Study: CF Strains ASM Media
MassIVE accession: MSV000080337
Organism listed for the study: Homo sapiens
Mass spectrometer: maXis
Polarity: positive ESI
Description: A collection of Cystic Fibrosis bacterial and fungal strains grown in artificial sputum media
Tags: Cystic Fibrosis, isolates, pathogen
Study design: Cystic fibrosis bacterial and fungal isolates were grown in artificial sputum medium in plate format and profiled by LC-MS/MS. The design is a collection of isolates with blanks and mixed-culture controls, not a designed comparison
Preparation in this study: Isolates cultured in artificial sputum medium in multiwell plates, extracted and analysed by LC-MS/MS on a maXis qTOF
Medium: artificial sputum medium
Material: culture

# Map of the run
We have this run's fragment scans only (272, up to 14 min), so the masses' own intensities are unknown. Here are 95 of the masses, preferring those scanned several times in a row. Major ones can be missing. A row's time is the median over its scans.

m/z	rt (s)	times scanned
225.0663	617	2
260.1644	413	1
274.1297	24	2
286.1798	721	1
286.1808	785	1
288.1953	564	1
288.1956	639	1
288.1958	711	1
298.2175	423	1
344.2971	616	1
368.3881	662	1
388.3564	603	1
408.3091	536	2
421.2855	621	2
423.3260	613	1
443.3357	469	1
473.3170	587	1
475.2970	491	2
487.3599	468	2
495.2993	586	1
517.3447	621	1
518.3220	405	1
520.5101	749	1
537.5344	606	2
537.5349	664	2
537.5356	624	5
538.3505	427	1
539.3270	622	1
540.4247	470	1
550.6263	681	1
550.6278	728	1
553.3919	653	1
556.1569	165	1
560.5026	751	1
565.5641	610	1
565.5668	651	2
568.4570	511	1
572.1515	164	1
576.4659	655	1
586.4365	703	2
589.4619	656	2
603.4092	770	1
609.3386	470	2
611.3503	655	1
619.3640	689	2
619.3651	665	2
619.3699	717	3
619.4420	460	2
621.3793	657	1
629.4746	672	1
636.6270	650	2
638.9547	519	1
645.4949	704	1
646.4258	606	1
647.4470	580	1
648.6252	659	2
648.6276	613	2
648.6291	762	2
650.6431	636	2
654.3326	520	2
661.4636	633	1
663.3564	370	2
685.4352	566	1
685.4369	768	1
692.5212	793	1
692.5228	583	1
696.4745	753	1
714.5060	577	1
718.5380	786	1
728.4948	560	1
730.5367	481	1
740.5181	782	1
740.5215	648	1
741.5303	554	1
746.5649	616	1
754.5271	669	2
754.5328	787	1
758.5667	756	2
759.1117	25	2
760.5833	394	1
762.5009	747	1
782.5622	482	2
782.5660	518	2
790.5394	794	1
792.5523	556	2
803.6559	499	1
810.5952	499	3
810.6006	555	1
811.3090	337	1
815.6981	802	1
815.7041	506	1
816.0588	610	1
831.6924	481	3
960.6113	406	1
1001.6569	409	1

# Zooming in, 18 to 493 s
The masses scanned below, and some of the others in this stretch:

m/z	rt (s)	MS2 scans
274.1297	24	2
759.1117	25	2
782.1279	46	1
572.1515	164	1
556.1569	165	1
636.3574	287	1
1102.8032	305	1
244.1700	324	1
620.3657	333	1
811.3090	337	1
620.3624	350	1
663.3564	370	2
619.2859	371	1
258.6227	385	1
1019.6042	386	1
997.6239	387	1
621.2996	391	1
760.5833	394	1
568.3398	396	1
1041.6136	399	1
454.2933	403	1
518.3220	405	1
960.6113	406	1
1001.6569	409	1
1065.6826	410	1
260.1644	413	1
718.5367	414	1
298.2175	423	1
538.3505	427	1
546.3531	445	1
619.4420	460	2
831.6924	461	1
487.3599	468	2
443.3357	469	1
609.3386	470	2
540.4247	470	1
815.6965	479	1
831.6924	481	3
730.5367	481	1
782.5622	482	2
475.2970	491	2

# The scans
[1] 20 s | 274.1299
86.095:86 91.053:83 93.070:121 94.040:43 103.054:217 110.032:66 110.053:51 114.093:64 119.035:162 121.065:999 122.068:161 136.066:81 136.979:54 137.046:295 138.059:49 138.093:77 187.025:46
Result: Low-mass fragments fit 93.070 C7H9+. Formula: undetermined. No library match.

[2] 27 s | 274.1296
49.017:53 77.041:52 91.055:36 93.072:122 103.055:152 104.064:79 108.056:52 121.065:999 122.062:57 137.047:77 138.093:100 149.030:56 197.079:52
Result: Low-mass fragments fit 138.093 C8H12NO+, 103.055 C8H7+. Tentative formulas, best first: C12H20NO6+ 0.40; C13H24NOS2+ 0.30. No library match.

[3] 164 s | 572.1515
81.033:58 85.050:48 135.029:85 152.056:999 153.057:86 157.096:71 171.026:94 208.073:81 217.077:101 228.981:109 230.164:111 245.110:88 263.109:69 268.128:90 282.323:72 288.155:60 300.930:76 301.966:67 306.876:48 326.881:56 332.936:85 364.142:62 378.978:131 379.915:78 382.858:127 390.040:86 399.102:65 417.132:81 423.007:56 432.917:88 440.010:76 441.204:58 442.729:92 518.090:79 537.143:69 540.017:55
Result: Ion formula probably C20H27N7O11P+. Estimated probability 0.57.
Assigned peaks:
81.033: C5H5O+
230.164: C14H20N3+
263.109: C7H15N6O5+
440.010: C15H11N3O11P+
Possible structures for C20H26N7O11P [M+H]+ (probability):
0.27 Cc1cn(C2CC(OP(=O)(O)OCC3OC(n4cnc5c(=O)[nH]c(N)nc54)CC3O)C(CO)O2)c(=O)[nH]c1=O
0.04 Cc1cn(C2CC(CO)C(OP(=O)(O)OCC3OC(n4cnc5c(=O)[nH]c(N)nc54)CC3O)O2)c(=O)[nH]c1=O
0.03 Cc1c2n(c(=O)[nH]c1=O)COC(CO)(COP(=O)(O)OC1CC(n3cnc4c(=O)[nH]c(N)nc43)OC1CO)C2
0.66 something else

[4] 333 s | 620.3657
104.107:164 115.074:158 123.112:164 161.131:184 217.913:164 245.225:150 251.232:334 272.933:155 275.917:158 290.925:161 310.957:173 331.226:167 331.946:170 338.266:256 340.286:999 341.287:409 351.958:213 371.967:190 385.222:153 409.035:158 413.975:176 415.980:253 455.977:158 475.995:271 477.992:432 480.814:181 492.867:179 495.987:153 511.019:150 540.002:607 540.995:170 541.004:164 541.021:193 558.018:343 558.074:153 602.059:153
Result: Ion formula probably C30H54NO12+. Some main peaks are unassigned, so the spectrum may be mixed.

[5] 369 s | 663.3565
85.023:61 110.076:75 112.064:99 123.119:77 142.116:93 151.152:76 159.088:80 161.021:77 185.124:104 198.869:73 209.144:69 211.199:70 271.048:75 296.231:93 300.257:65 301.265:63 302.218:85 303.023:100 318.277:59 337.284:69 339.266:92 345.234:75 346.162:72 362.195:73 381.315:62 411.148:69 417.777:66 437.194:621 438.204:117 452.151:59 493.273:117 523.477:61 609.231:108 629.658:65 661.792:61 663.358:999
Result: Ion formula probably C30H56NaO14+. Another ion of the same compound would help confirm this.

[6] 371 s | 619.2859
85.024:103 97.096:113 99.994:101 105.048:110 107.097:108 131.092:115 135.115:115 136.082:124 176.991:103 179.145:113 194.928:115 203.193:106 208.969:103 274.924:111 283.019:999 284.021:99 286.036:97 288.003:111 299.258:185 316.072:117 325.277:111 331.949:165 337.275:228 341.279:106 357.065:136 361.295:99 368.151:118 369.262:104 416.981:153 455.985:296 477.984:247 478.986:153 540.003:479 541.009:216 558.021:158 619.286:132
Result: Ion formula probably C27H49NaO12P+. Another ion of the same compound would help confirm this. Some main peaks are unassigned, so the spectrum may be mixed.

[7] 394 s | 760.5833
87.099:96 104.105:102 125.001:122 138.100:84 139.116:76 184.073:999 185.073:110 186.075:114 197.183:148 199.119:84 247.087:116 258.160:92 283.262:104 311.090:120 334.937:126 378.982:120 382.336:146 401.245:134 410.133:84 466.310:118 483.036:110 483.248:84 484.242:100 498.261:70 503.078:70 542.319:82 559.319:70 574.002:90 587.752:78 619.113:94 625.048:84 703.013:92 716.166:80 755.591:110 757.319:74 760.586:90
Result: PC 34:1, C42H82NO8P, [M+H]+; phosphatidylcholine by its class-specific fragments.
Assigned peaks:
125.001: C2H6O4P+
184.073: C5H15NO4P+
283.262: C18H35O2+
760.586: C42H83NO8P+ (precursor)

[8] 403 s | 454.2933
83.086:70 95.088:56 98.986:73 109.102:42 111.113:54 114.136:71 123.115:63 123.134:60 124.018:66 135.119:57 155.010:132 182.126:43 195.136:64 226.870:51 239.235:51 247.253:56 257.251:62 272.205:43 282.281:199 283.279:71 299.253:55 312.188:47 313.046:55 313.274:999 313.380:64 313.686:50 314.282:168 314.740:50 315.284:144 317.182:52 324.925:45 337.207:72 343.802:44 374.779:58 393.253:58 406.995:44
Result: [M+H]+ of LPE 16:0, C21H44NO7P (rule-based lipid annotation).
Assigned peaks:
83.086: C6H11+
109.102: C8H13+
155.010: C3H8O5P+
239.235: C16H31O+
282.281: C18H36NO+
313.274: C19H37O3+

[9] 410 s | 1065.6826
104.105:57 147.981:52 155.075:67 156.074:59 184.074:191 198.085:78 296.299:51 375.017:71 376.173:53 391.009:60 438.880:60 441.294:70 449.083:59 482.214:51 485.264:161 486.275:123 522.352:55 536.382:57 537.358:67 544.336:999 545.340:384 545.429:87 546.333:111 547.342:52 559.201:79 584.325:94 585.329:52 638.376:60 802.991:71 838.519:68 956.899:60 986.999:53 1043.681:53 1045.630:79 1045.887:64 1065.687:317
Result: Ion formula probably C52H104N2NaO14P2+. Another ion of the same compound would help confirm this. Some main peaks are unassigned, so the spectrum may be mixed.

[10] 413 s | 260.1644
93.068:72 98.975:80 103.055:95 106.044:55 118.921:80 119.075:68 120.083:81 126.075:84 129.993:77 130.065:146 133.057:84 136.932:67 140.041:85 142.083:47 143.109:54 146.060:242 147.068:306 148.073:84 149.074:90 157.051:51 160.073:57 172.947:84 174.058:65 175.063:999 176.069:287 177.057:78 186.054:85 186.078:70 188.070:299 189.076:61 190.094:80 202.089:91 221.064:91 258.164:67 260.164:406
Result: Ion C16H22NO2+, likely [M+H]+ of C16H21NO2; structure open. Estimated probability 0.94. Class: Quinolines and derivatives.
Assigned peaks:
103.055: C8H7+
130.065: C9H8N+
146.060: C9H8NO+
188.070: C11H10NO2+
260.164: C16H22NO2+ (precursor)
Possible structures for C16H21NO2 [M+H]+ (probability):
0.19 2-heptyl-3-hydroxy-4(1H)-Quinolone, CCCCCCCc1nc2ccccc2c(O)c1O
0.81 something else

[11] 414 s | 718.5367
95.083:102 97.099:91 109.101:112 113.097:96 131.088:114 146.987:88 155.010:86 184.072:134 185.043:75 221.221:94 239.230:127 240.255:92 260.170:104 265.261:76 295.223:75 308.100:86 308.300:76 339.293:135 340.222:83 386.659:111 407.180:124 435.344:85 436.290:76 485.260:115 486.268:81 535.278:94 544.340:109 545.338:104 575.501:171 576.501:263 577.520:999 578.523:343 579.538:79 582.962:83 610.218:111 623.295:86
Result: The ion is C39H77NO8P+. Estimated probability 0.99. Class: Glycerophospholipids.
Assigned peaks:
109.101: C8H13+
113.097: C7H13O+
155.010: C3H8O5P+
185.043: C8H9O5+
340.222: C15H35NO5P+
407.180: C18H32O8P+
435.344: C27H47O4+
575.501: C37H67O4+
576.501: C36H66NO4+
577.520: C37H69O4+
579.538: C37H71O4+

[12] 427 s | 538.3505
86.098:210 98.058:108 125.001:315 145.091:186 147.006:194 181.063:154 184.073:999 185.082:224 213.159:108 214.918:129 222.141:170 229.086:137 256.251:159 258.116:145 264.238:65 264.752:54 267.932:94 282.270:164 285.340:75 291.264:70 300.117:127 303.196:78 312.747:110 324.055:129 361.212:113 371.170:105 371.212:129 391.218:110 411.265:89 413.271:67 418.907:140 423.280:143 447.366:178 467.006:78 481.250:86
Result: Ion C26H53NO8P+, likely [M+H]+ of C26H52NO8P; structure open. Estimated probability 0.80. Class: Glycerophospholipids.
Assigned peaks:
86.098: C5H12N+
125.001: C2H6O4P+
147.006: CH8O6P+
181.063: C6H14O4P+
184.073: C5H15NO4P+
185.082: C9H13O4+
361.212: C18H34O5P+
411.265: C23H40O4P+

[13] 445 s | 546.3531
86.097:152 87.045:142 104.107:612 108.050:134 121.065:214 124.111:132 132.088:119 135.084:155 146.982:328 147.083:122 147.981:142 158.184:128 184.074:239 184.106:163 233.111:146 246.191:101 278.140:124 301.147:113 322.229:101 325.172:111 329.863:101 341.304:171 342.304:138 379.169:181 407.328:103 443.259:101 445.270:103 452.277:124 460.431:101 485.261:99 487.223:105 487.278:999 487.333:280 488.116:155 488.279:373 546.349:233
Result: [M+Na]+ of LPC 18:0 or its isomer PC O-18:0, C26H54NO7P. Estimated probability 0.91.
Assigned peaks:
86.097: C5H12N+
87.045: C4H7O2+
104.107: C5H14NO+
121.065: C8H9O+
124.111: C8H14N+
146.982: C2H5NaO4P+
341.304: C21H41O3+
407.328: C22H48O4P+
487.278: C23H45NaO7P+
546.349: C26H54NNaO7P+ (precursor)

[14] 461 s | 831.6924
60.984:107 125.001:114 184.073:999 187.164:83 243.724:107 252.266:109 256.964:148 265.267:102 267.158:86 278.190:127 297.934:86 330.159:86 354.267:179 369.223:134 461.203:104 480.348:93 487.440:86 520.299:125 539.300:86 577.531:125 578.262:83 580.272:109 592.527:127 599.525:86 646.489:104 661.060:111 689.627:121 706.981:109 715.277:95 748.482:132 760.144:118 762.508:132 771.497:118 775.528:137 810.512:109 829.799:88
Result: A weak lead: SM 42:1;O3, C47H95N2O7P, [M+H]+.

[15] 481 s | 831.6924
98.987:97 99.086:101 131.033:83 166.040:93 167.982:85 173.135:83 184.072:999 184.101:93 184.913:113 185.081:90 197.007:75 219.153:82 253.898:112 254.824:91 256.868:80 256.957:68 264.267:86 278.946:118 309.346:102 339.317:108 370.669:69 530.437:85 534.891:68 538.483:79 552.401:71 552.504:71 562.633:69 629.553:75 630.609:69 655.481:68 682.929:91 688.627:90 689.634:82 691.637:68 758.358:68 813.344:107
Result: Ion formula probably C47H96N2O7P+. A better scan would help confirm this. Estimated probability 0.74.
Assigned peaks:
131.033: C5H7O4+
184.072: C5H15NO4P+
185.081: C9H13O4+
264.267: C18H34N+
530.437: C30H61NO4P+
538.483: C33H64NO4+
552.401: C28H59NO7P+
562.633: C39H80N+
688.627: C44H82NO4+

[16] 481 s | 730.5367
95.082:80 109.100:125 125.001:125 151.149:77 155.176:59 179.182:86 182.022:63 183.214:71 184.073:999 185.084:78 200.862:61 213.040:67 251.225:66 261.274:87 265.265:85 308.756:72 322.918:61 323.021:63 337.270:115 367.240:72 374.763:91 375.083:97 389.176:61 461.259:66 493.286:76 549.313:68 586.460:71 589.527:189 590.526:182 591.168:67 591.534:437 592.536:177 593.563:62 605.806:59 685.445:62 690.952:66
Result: Lipid: PC 32:2 (C40H76NO8P, [M+H]+).
Assigned peaks:
125.001: C2H6O4P+
151.149: C11H19+
182.022: C4H9NO5P+
184.073: C5H15NO4P+
586.460: C33H65NO5P+
590.526: C34H73NO4P+
591.534: C38H71O4+

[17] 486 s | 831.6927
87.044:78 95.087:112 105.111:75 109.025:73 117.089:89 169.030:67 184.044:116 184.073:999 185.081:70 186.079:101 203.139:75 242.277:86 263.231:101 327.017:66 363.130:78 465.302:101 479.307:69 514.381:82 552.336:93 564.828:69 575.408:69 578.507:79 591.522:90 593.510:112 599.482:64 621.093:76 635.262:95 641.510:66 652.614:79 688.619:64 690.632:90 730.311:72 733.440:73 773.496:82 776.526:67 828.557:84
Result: A weak lead: SM 42:1;O3, C47H95N2O7P, [M+H]+. Estimated probability 0.57.
Assigned peaks:
87.044: C4H7O2+
95.087: C7H11+
184.073: C5H15NO4P+
185.081: C9H13O4+
203.139: C9H19N2O3+
263.231: C13H31N2O3+
575.408: C31H60O7P+
599.482: C35H68O5P+

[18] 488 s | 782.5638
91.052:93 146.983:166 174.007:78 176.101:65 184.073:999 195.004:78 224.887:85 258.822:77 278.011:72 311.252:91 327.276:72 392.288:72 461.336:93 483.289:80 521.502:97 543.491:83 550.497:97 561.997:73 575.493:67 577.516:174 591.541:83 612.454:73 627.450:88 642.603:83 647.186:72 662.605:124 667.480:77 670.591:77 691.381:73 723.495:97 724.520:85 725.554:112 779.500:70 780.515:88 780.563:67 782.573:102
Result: A weak lead: PC 36:4, C44H80NO8P, [M+H]+. A better scan would help confirm this. Estimated probability 0.69.
Assigned peaks:
146.983: C4H4O4P+
184.073: C5H15NO4P+
195.004: C5H8O6P+
483.289: C26H44O6P+
543.491: C33H68O3P+
723.495: C41H72O8P+
725.554: C42H78O7P+
782.573: C44H81NO8P+ (precursor)

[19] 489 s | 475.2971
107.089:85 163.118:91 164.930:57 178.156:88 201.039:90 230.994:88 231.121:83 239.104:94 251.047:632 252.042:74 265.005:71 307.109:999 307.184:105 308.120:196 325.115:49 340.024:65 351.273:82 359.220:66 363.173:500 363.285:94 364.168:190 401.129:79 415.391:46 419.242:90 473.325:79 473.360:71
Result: Ion formula probably C28H44O4P+. Estimated probability 0.54.
Assigned peaks:
251.047: C12H12O4P+
307.109: C16H20O4P+
363.173: C20H28O4P+
Possible structures for C28H43O4P [M+H]+ (probability):
0.19 CC(C)(C)CC(C)(C)c1ccc(OP(=O)(O)Oc2ccc(C(C)(C)CC(C)(C)C)cc2)cc1
0.05 bis(2,4-ditert-butylphenyl) hydrogen phosphate, CC(C)(C)c1ccc(OP(=O)(O)Oc2ccc(C(C)(C)C)cc2C(C)(C)C)c(C(C)(C)C)c1
0.76 something else

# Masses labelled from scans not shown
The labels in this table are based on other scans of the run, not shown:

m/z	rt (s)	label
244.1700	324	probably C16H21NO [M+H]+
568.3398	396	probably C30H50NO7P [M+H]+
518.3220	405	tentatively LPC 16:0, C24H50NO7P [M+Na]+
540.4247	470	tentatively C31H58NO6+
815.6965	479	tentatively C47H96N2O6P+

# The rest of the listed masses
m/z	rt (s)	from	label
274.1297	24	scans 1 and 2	no label
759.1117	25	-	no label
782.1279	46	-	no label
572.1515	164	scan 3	tentatively C20H27N7O11P+
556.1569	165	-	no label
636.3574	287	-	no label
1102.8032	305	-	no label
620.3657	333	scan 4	tentatively C30H54NO12+ (the spectrum may be mixed)
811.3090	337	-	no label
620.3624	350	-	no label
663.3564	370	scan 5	tentatively C30H56NaO14+
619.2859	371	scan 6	tentatively C27H49NaO12P+ (the spectrum may be mixed)
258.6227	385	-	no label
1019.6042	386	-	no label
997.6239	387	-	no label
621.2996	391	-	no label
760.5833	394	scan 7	PC 34:1, C42H82NO8P [M+H]+
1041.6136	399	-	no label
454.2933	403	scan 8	LPE 16:0, C21H44NO7P [M+H]+
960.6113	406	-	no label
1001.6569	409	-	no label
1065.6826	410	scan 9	tentatively C52H104N2NaO14P2+ (the spectrum may be mixed)
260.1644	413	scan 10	probably C16H21NO2 [M+H]+
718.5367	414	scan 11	C39H77NO8P+
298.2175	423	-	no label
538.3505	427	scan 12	probably C26H52NO8P [M+H]+
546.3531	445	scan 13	LPC 18:0 or its isomer PC O-18:0, C26H54NO7P [M+Na]+
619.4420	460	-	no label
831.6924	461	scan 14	tentatively SM 42:1;O3, C47H95N2O7P [M+H]+
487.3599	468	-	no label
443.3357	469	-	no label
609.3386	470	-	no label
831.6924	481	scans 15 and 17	tentatively SM 42:1;O3, C47H95N2O7P [M+H]+
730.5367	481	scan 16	PC 32:2, C40H76NO8P [M+H]+
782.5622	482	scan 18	tentatively PC 36:4, C44H80NO8P [M+H]+
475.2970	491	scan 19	tentatively C28H44O4P+